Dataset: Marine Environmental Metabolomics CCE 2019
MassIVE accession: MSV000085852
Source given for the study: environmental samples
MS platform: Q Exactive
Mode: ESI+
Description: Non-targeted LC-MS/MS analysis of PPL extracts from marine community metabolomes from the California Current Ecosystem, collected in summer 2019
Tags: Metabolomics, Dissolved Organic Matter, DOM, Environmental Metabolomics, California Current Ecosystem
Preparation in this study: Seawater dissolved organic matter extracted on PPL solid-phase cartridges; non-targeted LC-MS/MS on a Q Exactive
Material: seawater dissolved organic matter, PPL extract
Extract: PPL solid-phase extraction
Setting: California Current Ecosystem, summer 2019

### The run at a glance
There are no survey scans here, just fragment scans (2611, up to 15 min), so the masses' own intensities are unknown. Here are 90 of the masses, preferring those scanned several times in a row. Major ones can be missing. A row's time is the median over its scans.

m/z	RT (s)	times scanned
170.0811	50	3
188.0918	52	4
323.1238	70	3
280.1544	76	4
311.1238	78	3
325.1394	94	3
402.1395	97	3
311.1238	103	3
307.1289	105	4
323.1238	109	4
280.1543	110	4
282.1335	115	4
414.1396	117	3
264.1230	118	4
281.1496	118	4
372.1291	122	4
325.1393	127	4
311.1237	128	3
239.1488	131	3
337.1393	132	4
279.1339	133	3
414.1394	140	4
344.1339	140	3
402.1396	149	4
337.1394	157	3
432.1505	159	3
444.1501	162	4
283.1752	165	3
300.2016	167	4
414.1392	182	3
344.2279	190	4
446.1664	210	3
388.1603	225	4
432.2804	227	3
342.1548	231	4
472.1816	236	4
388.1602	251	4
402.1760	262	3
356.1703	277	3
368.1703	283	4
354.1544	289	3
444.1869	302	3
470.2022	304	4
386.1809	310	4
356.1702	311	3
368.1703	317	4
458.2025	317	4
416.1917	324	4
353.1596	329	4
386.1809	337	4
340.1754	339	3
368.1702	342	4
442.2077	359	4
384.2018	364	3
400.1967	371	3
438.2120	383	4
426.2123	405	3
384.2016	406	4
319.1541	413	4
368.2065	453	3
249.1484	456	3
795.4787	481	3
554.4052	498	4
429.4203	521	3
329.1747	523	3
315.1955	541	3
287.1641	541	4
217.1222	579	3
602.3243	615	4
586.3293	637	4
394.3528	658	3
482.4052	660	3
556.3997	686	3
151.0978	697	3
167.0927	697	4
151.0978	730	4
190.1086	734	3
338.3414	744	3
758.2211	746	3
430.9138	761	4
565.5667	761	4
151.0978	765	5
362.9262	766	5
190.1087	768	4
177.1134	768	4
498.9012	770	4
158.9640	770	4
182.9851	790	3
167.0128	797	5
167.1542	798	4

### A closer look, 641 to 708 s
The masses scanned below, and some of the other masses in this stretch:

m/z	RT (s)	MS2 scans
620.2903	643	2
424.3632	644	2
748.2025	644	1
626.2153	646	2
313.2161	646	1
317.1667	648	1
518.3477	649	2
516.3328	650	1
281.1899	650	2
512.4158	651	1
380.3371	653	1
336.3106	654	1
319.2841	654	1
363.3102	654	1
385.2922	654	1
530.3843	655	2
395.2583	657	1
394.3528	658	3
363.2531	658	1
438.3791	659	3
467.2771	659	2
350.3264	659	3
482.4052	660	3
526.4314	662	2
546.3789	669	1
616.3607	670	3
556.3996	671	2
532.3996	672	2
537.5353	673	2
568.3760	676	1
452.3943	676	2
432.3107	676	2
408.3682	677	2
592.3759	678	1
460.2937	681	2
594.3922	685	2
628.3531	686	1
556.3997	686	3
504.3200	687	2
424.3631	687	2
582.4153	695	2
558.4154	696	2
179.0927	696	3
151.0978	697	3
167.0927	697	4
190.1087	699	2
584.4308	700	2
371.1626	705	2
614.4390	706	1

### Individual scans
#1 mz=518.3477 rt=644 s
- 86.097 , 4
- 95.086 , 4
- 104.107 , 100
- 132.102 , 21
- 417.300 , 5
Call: Tentative composition C30H48NO6+. (p = 0.75).
Peak assignments: 86.097 = C5H12N+ | 104.107 = C5H14NO+ | 132.102 = C6H14NO2+

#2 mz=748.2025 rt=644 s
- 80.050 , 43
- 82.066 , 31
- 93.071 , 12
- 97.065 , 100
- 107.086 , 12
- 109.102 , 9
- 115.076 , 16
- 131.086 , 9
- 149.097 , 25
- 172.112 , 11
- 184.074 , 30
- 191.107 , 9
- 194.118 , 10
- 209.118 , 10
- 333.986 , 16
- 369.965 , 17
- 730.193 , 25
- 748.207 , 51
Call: Small ions: 172.112 C12H14N+, 149.097 C10H13O+, 131.086 C10H11+, 115.076 C6H11O2+, 109.102 C8H13+, 107.086 C8H11+, 97.065 C6H9O+, 93.071 C7H9+, 82.066 C5H8N+, 80.050 C5H6N+.

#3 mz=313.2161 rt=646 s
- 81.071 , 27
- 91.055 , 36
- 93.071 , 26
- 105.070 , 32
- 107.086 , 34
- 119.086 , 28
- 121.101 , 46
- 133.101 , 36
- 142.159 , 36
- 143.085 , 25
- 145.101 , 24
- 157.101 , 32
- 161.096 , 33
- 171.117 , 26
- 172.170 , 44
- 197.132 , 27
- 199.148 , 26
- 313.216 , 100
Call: Ion formula C21H29O2+; adduct and structure open. (p = 1.00).
Peak assignments: 81.071 = C6H9+ | 91.055 = C7H7+ | 93.071 = C7H9+ | 105.070 = C8H9+ | 107.086 = C8H11+ | 119.086 = C9H11+ | 121.101 = C9H13+ | 143.085 = C11H11+ | 157.101 = C12H13+ | 161.096 = C11H13O+ | 171.117 = C13H15+ | 197.132 = C15H17+ | 199.148 = C15H19+ | 313.216 = C21H29O2+ precursor
Structure candidates, most likely first: 16% COC(=O)C=C(C)C=CC=C(C)C=CC1C(C)C(O)C=CC1(C)C as [M+H-H2O]+ | 6% dydrogesterone, CC(=O)C1CCC2C3C=CC4=CC(=O)CCC4(C)C3CCC12C as [M+H]+ | 78% other

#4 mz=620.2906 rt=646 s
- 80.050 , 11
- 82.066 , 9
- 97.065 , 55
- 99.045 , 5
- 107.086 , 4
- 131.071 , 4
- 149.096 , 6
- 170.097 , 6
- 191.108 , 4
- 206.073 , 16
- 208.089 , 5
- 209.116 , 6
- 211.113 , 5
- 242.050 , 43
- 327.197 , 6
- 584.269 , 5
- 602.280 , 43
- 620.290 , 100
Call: Best formula C31H35F2N9O3 as [M+H]+; not identified further.
Peak assignments: 82.066 = C5H8N+ | 97.065 = C6H9O+ | 99.045 = C5H7O2+ | 107.086 = C8H11+ | 131.071 = C6H11O3+ | 206.073 = C10H9FN3O+ | 242.050 = C8H6F2N5O2+ | 327.197 = C21H27O3+ | 584.269 = C31H32F2N9O+ loss of 2 H2O | 602.280 = C31H34F2N9O2+ loss of H2O | 620.290 = C31H36F2N9O3+ precursor

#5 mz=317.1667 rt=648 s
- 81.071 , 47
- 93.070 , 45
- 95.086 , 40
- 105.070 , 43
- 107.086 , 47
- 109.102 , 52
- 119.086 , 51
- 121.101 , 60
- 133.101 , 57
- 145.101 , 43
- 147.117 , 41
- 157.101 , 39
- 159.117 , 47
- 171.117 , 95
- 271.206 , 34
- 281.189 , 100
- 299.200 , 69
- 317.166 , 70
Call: Tentative composition C20H26ClO+. (p = 0.53).
Peak assignments: 81.071 = C6H9+ | 93.070 = C7H9+ | 95.086 = C7H11+ | 105.070 = C8H9+ | 107.086 = C8H11+ | 109.102 = C8H13+ | 119.086 = C9H11+ | 121.101 = C9H13+ | 147.117 = C11H15+ | 157.101 = C12H13+ | 159.117 = C12H15+ | 171.117 = C13H15+ | 317.166 = C20H26ClO+ precursor

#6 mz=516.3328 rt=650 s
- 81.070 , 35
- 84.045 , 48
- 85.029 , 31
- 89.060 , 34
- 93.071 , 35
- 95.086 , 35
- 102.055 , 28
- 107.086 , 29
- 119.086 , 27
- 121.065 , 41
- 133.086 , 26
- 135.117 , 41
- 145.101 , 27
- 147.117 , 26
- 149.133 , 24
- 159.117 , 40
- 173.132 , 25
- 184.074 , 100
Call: Formula candidates: C30H46NO6+, score 0.80. Under C30H46NO6+: assigned product ions: 173.132 C13H17+, 159.117 C12H15+, 149.133 C11H17+, 147.117 C11H15+, 135.117 C10H15+, 121.065 C8H9O+, 119.086 C9H11+, 107.086 C8H11+, 102.055 C4H8NO2+, 95.086 C7H11+, 93.071 C7H9+, 85.029 C4H5O2+, 84.045 C4H6NO+, 81.070 C6H9+.

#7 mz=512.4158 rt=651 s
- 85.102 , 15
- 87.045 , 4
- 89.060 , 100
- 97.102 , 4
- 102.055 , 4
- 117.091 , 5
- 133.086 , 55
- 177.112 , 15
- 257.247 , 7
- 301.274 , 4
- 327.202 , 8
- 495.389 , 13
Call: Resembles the [M+NH4]+ spectrum of Polidocanol (CCCCCCCCCCCCOCCOCCOCCOCCOCCOCCOCCOCCOCCO, m/z 600.4681); the precursor differs by -C4H8O2. (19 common, 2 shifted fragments) Ion C26H58NO8+, neutral C26H54O8. The link is tentative.
Peak assignments: 85.102 = C6H13+ | 87.045 = C4H7O2+ | 89.060 = C4H9O2+ | 97.102 = C7H13+ | 117.091 = C6H13O2+ | 177.112 = C8H17O4+ | 257.247 = C16H33O2+ | 327.202 = C14H31O8+

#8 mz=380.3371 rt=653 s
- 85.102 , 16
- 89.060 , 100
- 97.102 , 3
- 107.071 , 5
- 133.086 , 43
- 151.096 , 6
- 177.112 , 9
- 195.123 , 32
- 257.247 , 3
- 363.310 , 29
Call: Likely 3,6,9,12-Tetraoxatetracosan-1-ol, CCCCCCCCCCCCOCCOCCOCCOCCO or a close isomer (C20H42O5, [M+NH4]+). (p = 0.83). Class: Organooxygen compounds.
Peak assignments: 85.102 = C6H13+ | 107.071 = C4H11O3+ | 151.096 = C6H15O4+ | 195.123 = C8H19O5+

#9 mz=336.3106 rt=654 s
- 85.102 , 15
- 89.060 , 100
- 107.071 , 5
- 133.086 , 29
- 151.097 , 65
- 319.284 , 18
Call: Likely Triethylene Glycol Monododecyl Ether, CCCCCCCCCCCCOCCOCCOCCO or a close isomer (C18H38O4, [M+NH4]+). (p = 0.72). Class: Organooxygen compounds.
Peak assignments: 85.102 = C6H13+ | 107.071 = C4H11O3+ | 151.097 = C6H15O4+

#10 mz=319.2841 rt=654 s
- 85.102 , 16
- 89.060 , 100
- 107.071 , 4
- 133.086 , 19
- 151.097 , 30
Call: Appears at about the same time as scan 9, and the two masses fit one molecule, C18H38O4, as [M+NH4]+ there and [M+H]+ here. Neutral formula C18H38O4 ([M+H]+); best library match Triethylene Glycol Monododecyl Ether, SMILES CCCCCCCCCCCCOCCOCCOCCO. Chain isomers are possible.
Peak assignments: 85.102 = C6H13+ | 107.071 = C4H11O3+ | 151.097 = C6H15O4+

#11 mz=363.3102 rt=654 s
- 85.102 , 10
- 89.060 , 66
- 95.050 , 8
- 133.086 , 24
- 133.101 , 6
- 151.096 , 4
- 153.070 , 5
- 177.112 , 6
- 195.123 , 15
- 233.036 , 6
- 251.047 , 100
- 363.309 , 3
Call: Comes out with scan 8, and the two masses fit one molecule, C20H42O5, as [M+NH4]+ there and [M+H]+ here. The ion is then C20H43O5+.
Peak assignments: 85.102 = C6H13+ | 95.050 = C6H7O+ | 151.096 = C6H15O4+ | 195.123 = C8H19O5+ | 363.309 = C20H43O5+ precursor

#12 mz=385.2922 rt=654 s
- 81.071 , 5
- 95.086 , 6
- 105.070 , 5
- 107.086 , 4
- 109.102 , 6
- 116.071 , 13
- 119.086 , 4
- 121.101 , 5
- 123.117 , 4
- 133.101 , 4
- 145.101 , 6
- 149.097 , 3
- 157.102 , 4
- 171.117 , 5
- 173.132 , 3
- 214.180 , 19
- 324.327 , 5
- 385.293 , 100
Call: Appears at about the same time as scan 8, and together they fit one molecule, C20H42O5, as [M+NH4]+ there and [M+Na]+ here. The ion is then C20H42NaO5+.
Peak assignments: 81.071 = C6H9+ | 95.086 = C7H11+ | 105.070 = C8H9+ | 107.086 = C8H11+ | 109.102 = C8H13+ | 119.086 = C9H11+ | 121.101 = C9H13+ | 123.117 = C9H15+ | 149.097 = C10H13O+ | 173.132 = C13H17+ | 385.293 = C20H42NaO5+ precursor

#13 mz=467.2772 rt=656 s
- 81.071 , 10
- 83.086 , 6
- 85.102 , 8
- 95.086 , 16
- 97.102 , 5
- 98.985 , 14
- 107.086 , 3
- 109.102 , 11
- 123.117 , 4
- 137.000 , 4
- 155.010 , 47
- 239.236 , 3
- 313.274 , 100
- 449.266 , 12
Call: Tentative composition C22H44O8P+.

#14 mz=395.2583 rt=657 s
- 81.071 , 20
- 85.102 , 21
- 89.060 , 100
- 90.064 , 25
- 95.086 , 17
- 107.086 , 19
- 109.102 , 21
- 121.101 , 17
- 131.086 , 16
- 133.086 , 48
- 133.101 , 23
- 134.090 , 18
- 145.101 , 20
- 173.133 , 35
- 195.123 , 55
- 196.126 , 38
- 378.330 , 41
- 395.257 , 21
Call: Tentative composition C26H35O3+. (p = 0.65).
Peak assignments: 81.071 = C6H9+ | 85.102 = C6H13+ | 95.086 = C7H11+ | 107.086 = C8H11+ | 109.102 = C8H13+ | 121.101 = C9H13+ | 131.086 = C10H11+ | 173.133 = C13H17+ | 196.126 = C15H16+• | 395.257 = C26H35O3+ precursor

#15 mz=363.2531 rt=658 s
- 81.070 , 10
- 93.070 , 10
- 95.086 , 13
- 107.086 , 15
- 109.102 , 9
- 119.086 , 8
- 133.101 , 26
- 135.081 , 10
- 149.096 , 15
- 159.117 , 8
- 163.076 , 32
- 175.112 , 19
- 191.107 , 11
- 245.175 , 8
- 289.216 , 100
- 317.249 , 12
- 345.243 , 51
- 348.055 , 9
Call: Ion C22H35O4+, likely [M+H]+ of C22H34O4; structure open. (p = 0.77).
Peak assignments: 81.070 = C6H9+ | 93.070 = C7H9+ | 95.086 = C7H11+ | 107.086 = C8H11+ | 109.102 = C8H13+ | 119.086 = C9H11+ | 135.081 = C9H11O+ | 149.096 = C10H13O+ | 159.117 = C12H15+ | 163.076 = C10H11O2+ | 175.112 = C12H15O+ | 191.107 = C12H15O2+ | 245.175 = C13H25O4+ | 289.216 = C19H29O2+ loss of C3H6O2 | 317.249 = C21H33O2+ loss of CH2O2 | 345.243 = C22H33O3+ loss of H2O

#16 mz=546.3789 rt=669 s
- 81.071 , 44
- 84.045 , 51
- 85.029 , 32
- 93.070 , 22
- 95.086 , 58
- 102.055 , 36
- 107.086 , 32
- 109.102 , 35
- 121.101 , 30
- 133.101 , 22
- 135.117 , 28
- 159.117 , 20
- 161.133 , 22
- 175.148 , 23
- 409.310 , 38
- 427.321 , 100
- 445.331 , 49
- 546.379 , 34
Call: Ion formula C32H52NO6+; adduct and structure open. (p = 0.98).
Peak assignments: 81.071 = C6H9+ | 84.045 = C4H6NO+ | 85.029 = C4H5O2+ | 93.070 = C7H9+ | 95.086 = C7H11+ | 102.055 = C4H8NO2+ | 107.086 = C8H11+ | 109.102 = C8H13+ | 121.101 = C9H13+ | 135.117 = C10H15+ | 159.117 = C12H15+ | 161.133 = C12H17+ | 175.148 = C13H19+ | 546.379 = C32H52NO6+ precursor

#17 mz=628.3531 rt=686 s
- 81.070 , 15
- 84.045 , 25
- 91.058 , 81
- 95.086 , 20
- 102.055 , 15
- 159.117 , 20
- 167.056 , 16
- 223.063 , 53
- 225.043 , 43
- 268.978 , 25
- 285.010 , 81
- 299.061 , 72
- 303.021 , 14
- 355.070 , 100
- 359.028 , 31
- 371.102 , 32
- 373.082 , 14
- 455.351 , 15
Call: Small ions: 102.055 C4H8NO2+, 95.086 C7H11+, 84.045 C4H6NO+, 81.070 C6H9+. Possible markers: 84.045 (glutamate or glutamine fragment).

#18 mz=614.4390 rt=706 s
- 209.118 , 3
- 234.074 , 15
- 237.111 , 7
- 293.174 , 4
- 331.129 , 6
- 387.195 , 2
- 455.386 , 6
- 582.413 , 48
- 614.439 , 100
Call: Tentative composition C35H61NNaO6+. (p = 0.65).
Peak assignments: 209.118 = C12H17O3+ | 234.074 = C10H13NNaO4+ | 237.111 = C11H18NaO4+ | 582.413 = C34H57NNaO5+ loss of CH4O | 614.439 = C35H61NNaO6+ precursor

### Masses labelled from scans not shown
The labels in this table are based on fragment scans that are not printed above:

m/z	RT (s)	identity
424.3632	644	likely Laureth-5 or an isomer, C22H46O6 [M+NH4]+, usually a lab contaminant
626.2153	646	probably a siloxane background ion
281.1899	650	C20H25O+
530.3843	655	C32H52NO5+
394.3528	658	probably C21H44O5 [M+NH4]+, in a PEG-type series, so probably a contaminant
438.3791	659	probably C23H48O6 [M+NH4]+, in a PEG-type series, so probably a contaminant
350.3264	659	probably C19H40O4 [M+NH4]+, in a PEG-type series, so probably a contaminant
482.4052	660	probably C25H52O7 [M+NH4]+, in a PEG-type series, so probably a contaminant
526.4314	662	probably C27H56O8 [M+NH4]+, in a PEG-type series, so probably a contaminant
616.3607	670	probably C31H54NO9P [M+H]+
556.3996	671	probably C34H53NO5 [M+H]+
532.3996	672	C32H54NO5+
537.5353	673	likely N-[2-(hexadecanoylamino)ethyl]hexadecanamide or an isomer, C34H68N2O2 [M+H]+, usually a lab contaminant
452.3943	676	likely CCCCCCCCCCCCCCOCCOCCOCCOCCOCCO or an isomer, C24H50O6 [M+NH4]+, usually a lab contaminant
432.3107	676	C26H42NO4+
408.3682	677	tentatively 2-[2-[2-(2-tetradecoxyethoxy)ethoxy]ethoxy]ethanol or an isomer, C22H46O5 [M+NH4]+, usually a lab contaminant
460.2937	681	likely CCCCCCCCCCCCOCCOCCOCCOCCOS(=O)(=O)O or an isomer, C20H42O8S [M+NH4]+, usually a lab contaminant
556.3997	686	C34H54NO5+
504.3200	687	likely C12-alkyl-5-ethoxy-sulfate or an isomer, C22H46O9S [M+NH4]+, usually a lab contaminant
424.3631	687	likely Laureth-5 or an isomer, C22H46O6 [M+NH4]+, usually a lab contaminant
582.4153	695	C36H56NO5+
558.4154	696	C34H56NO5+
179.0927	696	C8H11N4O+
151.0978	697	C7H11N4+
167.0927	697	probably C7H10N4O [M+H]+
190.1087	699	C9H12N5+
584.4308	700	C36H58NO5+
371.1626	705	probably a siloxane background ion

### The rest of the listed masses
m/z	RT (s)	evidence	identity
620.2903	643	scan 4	probably C31H35F2N9O3 [M+H]+
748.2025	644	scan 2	no label
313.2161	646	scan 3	C21H29O2+
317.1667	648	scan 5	tentatively C20H26ClO+
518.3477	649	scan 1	tentatively C30H48NO6+
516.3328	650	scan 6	no label
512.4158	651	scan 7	probably C26H54O8 [M+NH4]+, in a PEG-type series, so probably a contaminant
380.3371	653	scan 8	likely 3,6,9,12-Tetraoxatetracosan-1-ol or an isomer, C20H42O5 [M+NH4]+, usually a lab contaminant
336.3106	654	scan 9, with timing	probably [M+NH4]+ of the molecule that gives 319.2841 (putatively Triethylene Glycol Monododecyl Ether or an isomer), usually a lab contaminant
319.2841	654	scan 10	putatively Triethylene Glycol Monododecyl Ether or an isomer, C18H38O4 [M+H]+, usually a lab contaminant
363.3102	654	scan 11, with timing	probably [M+H]+ of the molecule that gives 380.3371 (likely 3,6,9,12-Tetraoxatetracosan-1-ol or an isomer), usually a lab contaminant
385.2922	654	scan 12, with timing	probably [M+Na]+ of the molecule that gives 380.3371 (likely 3,6,9,12-Tetraoxatetracosan-1-ol or an isomer), usually a lab contaminant
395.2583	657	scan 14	tentatively C26H35O3+
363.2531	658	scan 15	probably C22H34O4 [M+H]+
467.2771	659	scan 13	tentatively C22H44O8P+
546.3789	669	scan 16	C32H52NO6+
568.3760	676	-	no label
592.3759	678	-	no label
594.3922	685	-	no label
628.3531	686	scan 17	no label
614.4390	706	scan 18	tentatively C35H61NNaO6+

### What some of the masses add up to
- At 653 s, 3 masses probably come from one molecule, likely 3,6,9,12-Tetraoxatetracosan-1-ol or an isomer (C20H42O5), usually a lab contaminant: 380.3371 [M+NH4]+, 363.3102 [M+H]+ and 385.2922 [M+Na]+.
- At 654 s, 2 masses probably come from one molecule, putatively Triethylene Glycol Monododecyl Ether or an isomer (C18H38O4), usually a lab contaminant: 319.2841 [M+H]+ and 336.3106 [M+NH4]+.